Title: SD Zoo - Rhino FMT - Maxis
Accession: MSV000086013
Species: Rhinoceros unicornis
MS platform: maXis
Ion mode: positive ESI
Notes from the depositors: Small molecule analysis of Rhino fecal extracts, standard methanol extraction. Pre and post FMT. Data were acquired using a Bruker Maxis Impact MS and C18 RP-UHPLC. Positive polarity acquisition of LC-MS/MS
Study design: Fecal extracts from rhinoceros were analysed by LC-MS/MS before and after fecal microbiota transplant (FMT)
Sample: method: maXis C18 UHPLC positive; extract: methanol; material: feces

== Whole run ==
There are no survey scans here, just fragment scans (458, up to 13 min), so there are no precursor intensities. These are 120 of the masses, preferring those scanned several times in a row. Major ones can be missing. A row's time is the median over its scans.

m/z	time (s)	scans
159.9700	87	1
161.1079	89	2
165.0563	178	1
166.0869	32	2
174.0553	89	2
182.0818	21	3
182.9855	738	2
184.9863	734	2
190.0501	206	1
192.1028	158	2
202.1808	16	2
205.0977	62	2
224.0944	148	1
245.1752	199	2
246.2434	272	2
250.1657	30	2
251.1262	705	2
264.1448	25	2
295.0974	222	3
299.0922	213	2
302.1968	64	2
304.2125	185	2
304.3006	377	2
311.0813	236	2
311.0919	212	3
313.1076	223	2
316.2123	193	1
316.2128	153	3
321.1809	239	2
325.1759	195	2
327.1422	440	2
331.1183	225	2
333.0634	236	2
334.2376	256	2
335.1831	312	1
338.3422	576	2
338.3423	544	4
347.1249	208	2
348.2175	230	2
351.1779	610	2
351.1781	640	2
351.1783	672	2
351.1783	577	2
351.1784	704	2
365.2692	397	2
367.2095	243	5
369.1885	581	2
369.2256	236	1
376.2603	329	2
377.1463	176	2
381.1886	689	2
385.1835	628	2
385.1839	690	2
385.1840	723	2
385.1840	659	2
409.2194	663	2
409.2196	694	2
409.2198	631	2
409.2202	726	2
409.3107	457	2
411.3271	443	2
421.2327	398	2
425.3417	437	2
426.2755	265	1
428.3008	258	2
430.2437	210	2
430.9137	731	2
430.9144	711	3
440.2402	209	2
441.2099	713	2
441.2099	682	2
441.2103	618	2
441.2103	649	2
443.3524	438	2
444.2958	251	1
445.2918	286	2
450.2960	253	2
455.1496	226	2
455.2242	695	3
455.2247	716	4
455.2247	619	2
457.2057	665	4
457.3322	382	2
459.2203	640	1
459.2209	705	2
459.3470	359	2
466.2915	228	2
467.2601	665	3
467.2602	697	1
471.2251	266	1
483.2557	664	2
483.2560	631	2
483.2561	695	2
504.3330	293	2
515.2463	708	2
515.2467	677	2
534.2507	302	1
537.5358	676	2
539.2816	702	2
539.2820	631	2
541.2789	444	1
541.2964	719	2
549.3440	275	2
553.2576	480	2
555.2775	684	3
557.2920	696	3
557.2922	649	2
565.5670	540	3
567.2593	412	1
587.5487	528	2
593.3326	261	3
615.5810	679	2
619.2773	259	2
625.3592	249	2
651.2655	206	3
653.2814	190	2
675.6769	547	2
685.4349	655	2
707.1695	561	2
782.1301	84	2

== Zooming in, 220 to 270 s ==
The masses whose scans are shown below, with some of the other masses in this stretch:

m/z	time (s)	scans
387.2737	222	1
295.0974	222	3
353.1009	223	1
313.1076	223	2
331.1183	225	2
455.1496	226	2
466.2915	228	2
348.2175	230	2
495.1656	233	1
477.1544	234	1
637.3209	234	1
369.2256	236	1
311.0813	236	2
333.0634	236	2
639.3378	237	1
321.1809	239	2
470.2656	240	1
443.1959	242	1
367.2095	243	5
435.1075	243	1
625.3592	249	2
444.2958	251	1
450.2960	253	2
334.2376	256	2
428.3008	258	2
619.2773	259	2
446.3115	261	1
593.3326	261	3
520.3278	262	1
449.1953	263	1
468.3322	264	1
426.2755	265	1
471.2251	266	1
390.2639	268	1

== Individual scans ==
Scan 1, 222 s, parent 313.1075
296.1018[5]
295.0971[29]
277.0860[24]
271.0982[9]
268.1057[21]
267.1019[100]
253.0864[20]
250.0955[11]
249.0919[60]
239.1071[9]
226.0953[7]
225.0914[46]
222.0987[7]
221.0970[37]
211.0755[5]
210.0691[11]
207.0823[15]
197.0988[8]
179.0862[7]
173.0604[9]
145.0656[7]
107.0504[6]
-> C18H17O5+; most likely C18H16O5 as [M+H]+. No structure assigned.
Peaks:
- 107.0504 C7H7O+
- 145.0656 C10H9O+
- 173.0604 C11H9O2+
- 179.0862 C14H11+
- 197.0988 C14H13O+
- 207.0823 C15H11O+
- 211.0755 C14H11O2+
- 221.0970 C16H13O+ (loss of C2H4O4)
- 225.0914 C15H13O2+ (loss of C3H4O3)
- 239.1071 C16H15O2+ (loss of C2H2O3)
- 249.0919 C17H13O2+ (loss of CH2O2 + H2O)
- 253.0864 C16H13O3+ (loss of C2H4O2)
- 267.1019 C17H15O3+ (loss of CH2O2)
- 271.0982 C16H15O4+ (loss of C2H2O)
- 277.0860 C18H13O3+ (loss of 2 H2O)
- 295.0971 C18H15O4+ (loss of H2O)

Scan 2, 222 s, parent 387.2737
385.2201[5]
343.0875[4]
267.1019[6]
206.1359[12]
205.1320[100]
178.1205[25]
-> Best ion formula, uncertain: C20H36N4NaO2+. This scan alone may not settle the call.
Peaks:
- 178.1205 C9H17NNaO+
- 205.1320 C10H18N2NaO+

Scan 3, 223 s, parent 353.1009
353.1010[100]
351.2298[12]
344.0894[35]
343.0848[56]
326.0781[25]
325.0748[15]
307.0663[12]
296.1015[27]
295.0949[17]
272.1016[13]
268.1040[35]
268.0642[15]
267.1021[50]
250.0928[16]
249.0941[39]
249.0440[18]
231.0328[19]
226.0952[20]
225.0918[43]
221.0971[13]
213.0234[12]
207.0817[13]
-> Best ion formula, uncertain: C18H18NaO6+. This scan alone may not settle the call.
Peaks:
- 207.0817 C15H11O+
- 231.0328 C12H7O5+
- 249.0941 C17H13O2+
- 267.1021 C15H16NaO3+ (loss of C3H2O3)
- 295.0949 C16H16NaO4+ (loss of C2H2O2)
- 353.1010 precursor

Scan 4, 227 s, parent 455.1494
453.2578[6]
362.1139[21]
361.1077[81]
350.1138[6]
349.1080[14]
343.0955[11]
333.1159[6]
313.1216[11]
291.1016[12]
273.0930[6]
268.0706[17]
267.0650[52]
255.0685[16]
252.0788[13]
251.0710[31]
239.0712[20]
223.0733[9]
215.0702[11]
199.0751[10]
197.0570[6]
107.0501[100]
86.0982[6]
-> C28H23O6+; most likely C28H22O6 as [M+H]+. No structure assigned.
Structure candidates for C28H22O6 [M+H]+, most likely first:
- Ampelopsin F, Oc1ccc(C2c3c(O)cc(O)cc3C3c4c(O)cc(O)cc4C2C3c2ccc(O)cc2)cc1 (12%)
- Oc1ccc(CC2=C(c3cc(O)cc(O)c3)C(c3ccc(O)cc3)c3c(O)cc(O)cc32)cc1 (7%)
- Pallidol, Oc1ccc(C2c3c(O)cc(O)cc3C3C(c4ccc(O)cc4)c4c(O)cc(O)cc4C23)cc1 (4%)
- Ampelopsin D, Oc1ccc(C=C2c3cc(O)cc(O)c3C(c3cc(O)cc(O)c3)C2c2ccc(O)cc2)cc1 (3%)
- none of these (74%)
Peaks:
- 107.0501 C7H7O+
- 199.0751 C13H11O2+
- 215.0702 C13H11O3+
- 239.0712 C15H11O3+
- 251.0710 C16H11O3+
- 255.0685 C15H11O4+
- 267.0650 C16H11O4+
- 273.0930 C19H13O2+
- 291.1016 C19H15O3+
- 313.1216 C22H17O2+
- 333.1159 C21H17O4+
- 343.0955 C22H15O4+
- 349.1080 C21H17O5+
- 361.1077 C22H17O5+ (loss of C6H6O)

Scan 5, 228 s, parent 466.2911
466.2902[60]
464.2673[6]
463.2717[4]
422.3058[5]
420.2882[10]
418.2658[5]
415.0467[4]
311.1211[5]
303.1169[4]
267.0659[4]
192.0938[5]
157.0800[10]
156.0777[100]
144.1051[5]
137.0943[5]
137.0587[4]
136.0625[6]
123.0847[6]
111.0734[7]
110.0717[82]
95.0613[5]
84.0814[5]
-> Best ion formula, uncertain: C24H40N3O6+.
Peaks:
- 84.0814 C5H10N+
- 95.0613 C5H7N2+
- 110.0717 C5H8N3+
- 136.0625 C4H10NO4+
- 137.0943 C4H13N2O3+
- 156.0777 C6H10N3O2+
- 420.2882 C23H38N3O4+ (loss of CH2O2)
- 422.3058 C23H40N3O4+ (loss of CO2)
- 466.2902 precursor

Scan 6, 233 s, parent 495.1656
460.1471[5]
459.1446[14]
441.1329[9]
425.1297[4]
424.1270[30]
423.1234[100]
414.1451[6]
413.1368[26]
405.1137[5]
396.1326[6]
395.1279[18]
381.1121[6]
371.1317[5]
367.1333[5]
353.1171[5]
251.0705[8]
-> Best ion formula, uncertain: C27H27O9+.
Peaks:
- 251.0705 C16H11O3+
- 353.1171 C24H17O3+
- 367.1333 C25H19O3+
- 371.1317 C24H19O4+
- 381.1121 C25H17O4+
- 395.1279 C26H19O4+
- 405.1137 C27H17O4+
- 413.1368 C26H21O5+
- 423.1234 C27H19O5+
- 441.1329 C27H21O6+ (loss of 3 H2O)
- 459.1446 C27H23O7+ (loss of 2 H2O)

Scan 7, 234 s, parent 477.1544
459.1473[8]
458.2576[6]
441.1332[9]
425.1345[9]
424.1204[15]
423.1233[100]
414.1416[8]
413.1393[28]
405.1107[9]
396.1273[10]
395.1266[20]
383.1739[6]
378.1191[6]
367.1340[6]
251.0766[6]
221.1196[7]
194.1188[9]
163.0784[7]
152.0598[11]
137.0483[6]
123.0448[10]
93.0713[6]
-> C27H25O8+; most likely C27H24O8 as [M+H]+. No structure assigned. This scan alone may not settle the call.
Peaks:
- 93.0713 C7H9+
- 221.1196 C13H17O3+
- 251.0766 C9H15O8+
- 367.1340 C25H19O3+
- 395.1266 C26H19O4+
- 405.1107 C27H17O4+
- 413.1393 C26H21O5+ (loss of CH2O2 + H2O)
- 423.1233 C27H19O5+ (loss of 3 H2O)
- 441.1332 C27H21O6+ (loss of 2 H2O)
- 459.1473 C27H23O7+ (loss of H2O)

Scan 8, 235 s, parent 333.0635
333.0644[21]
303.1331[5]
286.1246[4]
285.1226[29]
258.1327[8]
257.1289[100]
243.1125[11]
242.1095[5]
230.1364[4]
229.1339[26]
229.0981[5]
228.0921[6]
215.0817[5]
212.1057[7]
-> Composition C12H14N4NaO4S+; not identified further. Another ion of the same compound would help confirm this. Some main peaks are unassigned, so the spectrum may be mixed.

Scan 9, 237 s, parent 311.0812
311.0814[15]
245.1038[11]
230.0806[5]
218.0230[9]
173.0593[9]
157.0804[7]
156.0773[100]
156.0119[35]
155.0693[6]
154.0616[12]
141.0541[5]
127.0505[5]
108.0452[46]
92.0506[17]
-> Likely Sulfadimethoxine, COc1cc(NS(=O)(=O)c2ccc(N)cc2)nc(OC)n1 (C12H14N4O4S, [M+H]+). Likely class: Benzene and substituted derivatives.
Structure candidates for C12H14N4O4S [M+H]+, most likely first:
- Sulfadimethoxine, COc1cc(NS(=O)(=O)c2ccc(N)cc2)nc(OC)n1 (79%)
- sulphamoprine, COc1cc(OC)nc(NS(=O)(=O)c2ccc(N)cc2)n1 (9%)
- Sulfadoxine, COc1ncnc(NS(=O)(=O)c2ccc(N)cc2)c1OC (5%)
- none of these (7%)
Peaks:
- 92.0506 C6H6N+ (*c1ccc(N)cc1)
- 108.0452 C6H6NO+
- 127.0505 C5H7N2O2+
- 154.0616 C6H8N3O2+ (*Nc1cc(OC)nc(OC)n1)
- 156.0119 C6H6NO2S+ (*S(=O)(=O)c1ccc(N)cc1)
- 156.0773 C6H10N3O2+ (*Nc1cc(OC)nc(OC)n1)
- 245.1038 C12H13N4O2+ (loss of H2O2S)
- 311.0814 precursor

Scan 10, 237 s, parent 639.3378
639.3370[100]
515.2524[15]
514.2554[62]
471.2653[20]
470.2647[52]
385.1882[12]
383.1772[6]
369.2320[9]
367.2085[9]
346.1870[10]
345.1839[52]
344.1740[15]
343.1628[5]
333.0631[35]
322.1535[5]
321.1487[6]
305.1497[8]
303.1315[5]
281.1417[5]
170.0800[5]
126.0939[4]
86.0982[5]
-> Best ion formula, uncertain: C34H47N4O8+.
Peaks:
- 86.0982 C5H12N+
- 170.0800 C3H12N3O5+
- 303.1315 C11H19N4O6+
- 322.1535 C13H24NO8+
- 343.1628 C14H23N4O6+
- 344.1740 C16H26NO7+
- 383.1772 C20H23N4O4+
- 514.2554 C27H36N3O7+
- 639.3370 precursor

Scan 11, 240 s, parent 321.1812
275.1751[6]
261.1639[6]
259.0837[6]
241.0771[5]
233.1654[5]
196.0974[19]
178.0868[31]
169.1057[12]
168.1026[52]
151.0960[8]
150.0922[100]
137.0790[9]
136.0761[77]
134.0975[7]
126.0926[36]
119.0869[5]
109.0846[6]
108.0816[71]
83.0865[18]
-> C17H25N2O4+; most likely C17H24N2O4 as [M+H]+. No structure assigned.
Peaks:
- 83.0865 C6H11+
- 108.0816 C7H10N+
- 119.0869 C9H11+
- 126.0926 C7H12NO+
- 134.0975 C9H12N+
- 136.0761 C8H10NO+
- 150.0922 C9H12NO+
- 168.1026 C9H14NO2+
- 178.0868 C10H12NO2+
- 196.0974 C10H14NO3+
- 233.1654 C14H21N2O+ (loss of C3H4O3)
- 261.1639 C15H21N2O2+ (loss of C2H4O2)
- 275.1751 C16H23N2O2+ (loss of CH2O2)

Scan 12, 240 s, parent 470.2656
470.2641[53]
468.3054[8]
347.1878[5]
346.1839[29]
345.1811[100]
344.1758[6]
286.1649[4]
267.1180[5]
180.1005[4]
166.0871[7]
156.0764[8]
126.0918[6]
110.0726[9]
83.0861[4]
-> Candidate ion formulas, none certain: C26H36N3O5+ 0.16.

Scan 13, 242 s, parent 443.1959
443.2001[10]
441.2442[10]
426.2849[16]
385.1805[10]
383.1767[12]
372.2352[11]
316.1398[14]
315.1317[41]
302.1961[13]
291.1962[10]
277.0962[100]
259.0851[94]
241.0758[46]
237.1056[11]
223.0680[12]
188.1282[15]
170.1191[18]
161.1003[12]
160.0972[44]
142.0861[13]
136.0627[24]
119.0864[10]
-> Mass differences fit C2H4O2 to 383.1767.

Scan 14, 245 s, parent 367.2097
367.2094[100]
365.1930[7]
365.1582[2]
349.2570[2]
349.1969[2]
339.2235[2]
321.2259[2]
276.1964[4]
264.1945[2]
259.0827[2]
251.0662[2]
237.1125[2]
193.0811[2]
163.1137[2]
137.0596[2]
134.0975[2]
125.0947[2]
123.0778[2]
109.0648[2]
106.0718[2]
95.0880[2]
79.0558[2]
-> Best ion formula, uncertain: C18H32NaO6+. This scan alone may not settle the call.

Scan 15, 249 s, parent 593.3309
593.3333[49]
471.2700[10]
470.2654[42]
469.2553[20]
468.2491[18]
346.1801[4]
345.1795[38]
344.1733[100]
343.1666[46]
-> C33H45N4O6+; most likely C33H44N4O6 as [M+H]+. No structure assigned. This scan alone may not settle the call.
Structure candidates for C33H44N4O6 [M+H]+, most likely first:
- CCC1=C(C)C(=O)NC1CC1=NC(=Cc2[nH]c(CC3NC(=O)C(CC)C3C)c(C)c2CCC(=O)O)C(CCC(=O)O)=C1C (in silico) (10%)
- CCC=C(C)C(Cc1[nH]c(C=C2N=C(CC3NC(=O)C(C)=C3CC)C(C)=C2CCC(=O)O)c(CCC(=O)O)c1C)NC=O (3%)
- none of these (87%)
Peaks:
- 468.2491 C26H34N3O5+
- 469.2553 C30H33N2O3+
- 470.2654 C26H36N3O5+
- 593.3333 precursor

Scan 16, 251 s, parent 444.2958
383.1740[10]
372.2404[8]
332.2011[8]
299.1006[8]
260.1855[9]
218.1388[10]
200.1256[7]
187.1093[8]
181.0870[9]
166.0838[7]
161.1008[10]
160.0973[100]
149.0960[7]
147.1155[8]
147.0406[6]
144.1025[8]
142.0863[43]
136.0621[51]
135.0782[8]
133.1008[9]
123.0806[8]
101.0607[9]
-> No annotation.

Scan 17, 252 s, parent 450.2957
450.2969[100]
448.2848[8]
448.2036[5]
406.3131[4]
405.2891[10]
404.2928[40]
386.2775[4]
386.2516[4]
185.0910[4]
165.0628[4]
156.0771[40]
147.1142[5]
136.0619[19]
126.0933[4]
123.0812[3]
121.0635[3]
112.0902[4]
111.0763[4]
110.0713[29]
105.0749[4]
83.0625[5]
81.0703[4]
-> Best ion formula, uncertain: C24H40N3O5+. Likely class: Carboxylic acids and derivatives.
Peaks:
- 81.0703 C6H9+
- 83.0625 C4H7N2+
- 110.0713 C5H8N3+
- 123.0812 C8H11O+
- 126.0933 C7H12NO+
- 136.0619 C4H10NO4+
- 147.1142 C6H15N2O2+
- 156.0771 C6H10N3O2+
- 404.2928 C23H38N3O3+ (loss of CH2O2)
- 406.3131 C23H40N3O3+ (loss of CO2)
- 450.2969 precursor

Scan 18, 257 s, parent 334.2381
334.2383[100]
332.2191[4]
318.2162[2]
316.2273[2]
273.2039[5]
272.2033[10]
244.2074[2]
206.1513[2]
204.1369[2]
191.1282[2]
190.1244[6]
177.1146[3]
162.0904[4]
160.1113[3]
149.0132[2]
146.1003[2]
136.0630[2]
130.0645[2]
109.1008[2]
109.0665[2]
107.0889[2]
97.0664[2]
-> Best ion formula, uncertain: C20H32NO3+.
Peaks:
- 97.0664 C6H9O+
- 109.0665 C7H9O+
- 109.1008 C8H13+
- 130.0645 C9H8N+
- 190.1244 C12H16NO+
- 244.2074 C17H26N+ (loss of C3H6O3)
- 272.2033 C18H26NO+ (loss of C2H6O2)
- 316.2273 C20H30NO2+ (loss of H2O)
- 334.2383 precursor

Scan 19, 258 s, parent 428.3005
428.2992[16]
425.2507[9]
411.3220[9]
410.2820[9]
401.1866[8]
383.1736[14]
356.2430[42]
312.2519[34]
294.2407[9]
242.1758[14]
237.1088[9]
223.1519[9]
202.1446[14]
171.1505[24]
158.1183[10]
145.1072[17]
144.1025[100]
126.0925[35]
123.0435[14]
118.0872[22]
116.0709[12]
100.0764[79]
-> Best ion formula, uncertain: C23H42NO6+.
Structure candidates for C23H41NO6 [M+H]+, most likely first:
- CCCCCCC(CCCCCC(C(=O)O)C(=O)O)COC(=O)C1CCN(C)CC1 (14%)
- none of these (86%)
Peaks:
- 100.0764 C5H10NO+
- 116.0709 C5H10NO2+
- 118.0872 C5H12NO2+
- 126.0925 C7H12NO+
- 144.1025 C7H14NO2+
- 158.1183 C8H16NO2+
- 202.1446 C10H20NO3+
- 223.1519 C17H19+
- 242.1758 C13H24NO3+
- 356.2430 C19H34NO5+ (loss of C4H8O)
- 428.2992 precursor

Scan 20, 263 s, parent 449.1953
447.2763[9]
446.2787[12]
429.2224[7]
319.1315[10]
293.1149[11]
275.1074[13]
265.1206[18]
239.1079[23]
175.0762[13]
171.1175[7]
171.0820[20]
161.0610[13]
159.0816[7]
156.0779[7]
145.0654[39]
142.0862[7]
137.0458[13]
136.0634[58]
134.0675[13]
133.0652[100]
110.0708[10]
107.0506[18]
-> C27H29O6+; most likely C27H28O6 as [M+H]+. No structure assigned. This scan alone may not settle the call.
Peaks:
- 107.0506 C7H7O+
- 133.0652 C9H9O+
- 137.0458 C4H9O5+
- 145.0654 C10H9O+
- 159.0816 C11H11O+
- 161.0610 C10H9O2+
- 171.0820 C12H11O+
- 171.1175 C13H15+
- 175.0762 C11H11O2+
- 239.1079 C16H15O2+
- 275.1074 C19H15O2+

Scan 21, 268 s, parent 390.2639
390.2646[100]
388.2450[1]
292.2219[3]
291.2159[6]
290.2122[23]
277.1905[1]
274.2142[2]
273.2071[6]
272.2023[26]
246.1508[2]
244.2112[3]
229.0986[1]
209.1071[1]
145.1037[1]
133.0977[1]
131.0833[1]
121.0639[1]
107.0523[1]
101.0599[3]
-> C23H36NO4+; most likely C23H35NO4 as [M+H]+. No structure assigned.
Peaks:
- 101.0599 C5H9O2+
- 121.0639 C8H9O+
- 145.1037 C11H13+
- 246.1508 C15H20NO2+
- 272.2023 C18H26NO+
- 290.2122 C18H28NO2+
- 390.2646 precursor

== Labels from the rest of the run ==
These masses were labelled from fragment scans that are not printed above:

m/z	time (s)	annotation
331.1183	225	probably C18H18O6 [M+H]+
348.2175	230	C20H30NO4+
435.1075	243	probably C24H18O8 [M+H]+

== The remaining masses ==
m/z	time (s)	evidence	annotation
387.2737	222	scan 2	tentatively C20H36N4NaO2+
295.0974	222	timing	probably [M+H-2H2O]+ of the molecule that gives 331.1183 (C18H18O6)
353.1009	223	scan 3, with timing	probably [M+Na]+ of the molecule that gives 331.1183 (C18H18O6)
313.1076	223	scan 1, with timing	probably [M+H-H2O]+ of the molecule that gives 331.1183 (C18H18O6)
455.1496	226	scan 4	probably C28H22O6 [M+H]+
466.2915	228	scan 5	tentatively C24H40N3O6+
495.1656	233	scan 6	tentatively C27H27O9+
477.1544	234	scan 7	probably C27H24O8 [M+H]+
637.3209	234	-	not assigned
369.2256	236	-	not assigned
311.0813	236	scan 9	likely Sulfadimethoxine, C12H14N4O4S [M+H]+, often an added standard
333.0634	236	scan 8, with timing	probably [M+Na]+ of the molecule that gives 311.0813 (likely Sulfadimethoxine), often an added standard
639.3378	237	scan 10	tentatively C34H47N4O8+
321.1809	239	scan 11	probably C17H24N2O4 [M+H]+
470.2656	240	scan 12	not assigned
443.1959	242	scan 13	not assigned
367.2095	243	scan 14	tentatively C18H32NaO6+
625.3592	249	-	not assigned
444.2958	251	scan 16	not assigned
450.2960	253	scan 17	tentatively C24H40N3O5+
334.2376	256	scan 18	tentatively C20H32NO3+
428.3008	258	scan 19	tentatively C23H42NO6+
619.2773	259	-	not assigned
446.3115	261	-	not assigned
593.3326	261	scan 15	probably C33H44N4O6 [M+H]+
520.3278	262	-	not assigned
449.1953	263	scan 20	probably C27H28O6 [M+H]+
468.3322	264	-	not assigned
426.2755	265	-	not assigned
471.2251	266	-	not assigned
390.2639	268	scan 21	probably C23H35NO4 [M+H]+

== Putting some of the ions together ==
- At 225 s, 4 masses probably come from one molecule, C18H18O6: 331.1183 [M+H]+, 353.1009 [M+Na]+, 313.1076 [M+H-H2O]+ and 295.0974 [M+H-2H2O]+.
- At 236 s, 2 masses probably come from one molecule, likely Sulfadimethoxine (C12H14N4O4S), often an added standard: 311.0813 [M+H]+ and 333.0634 [M+Na]+.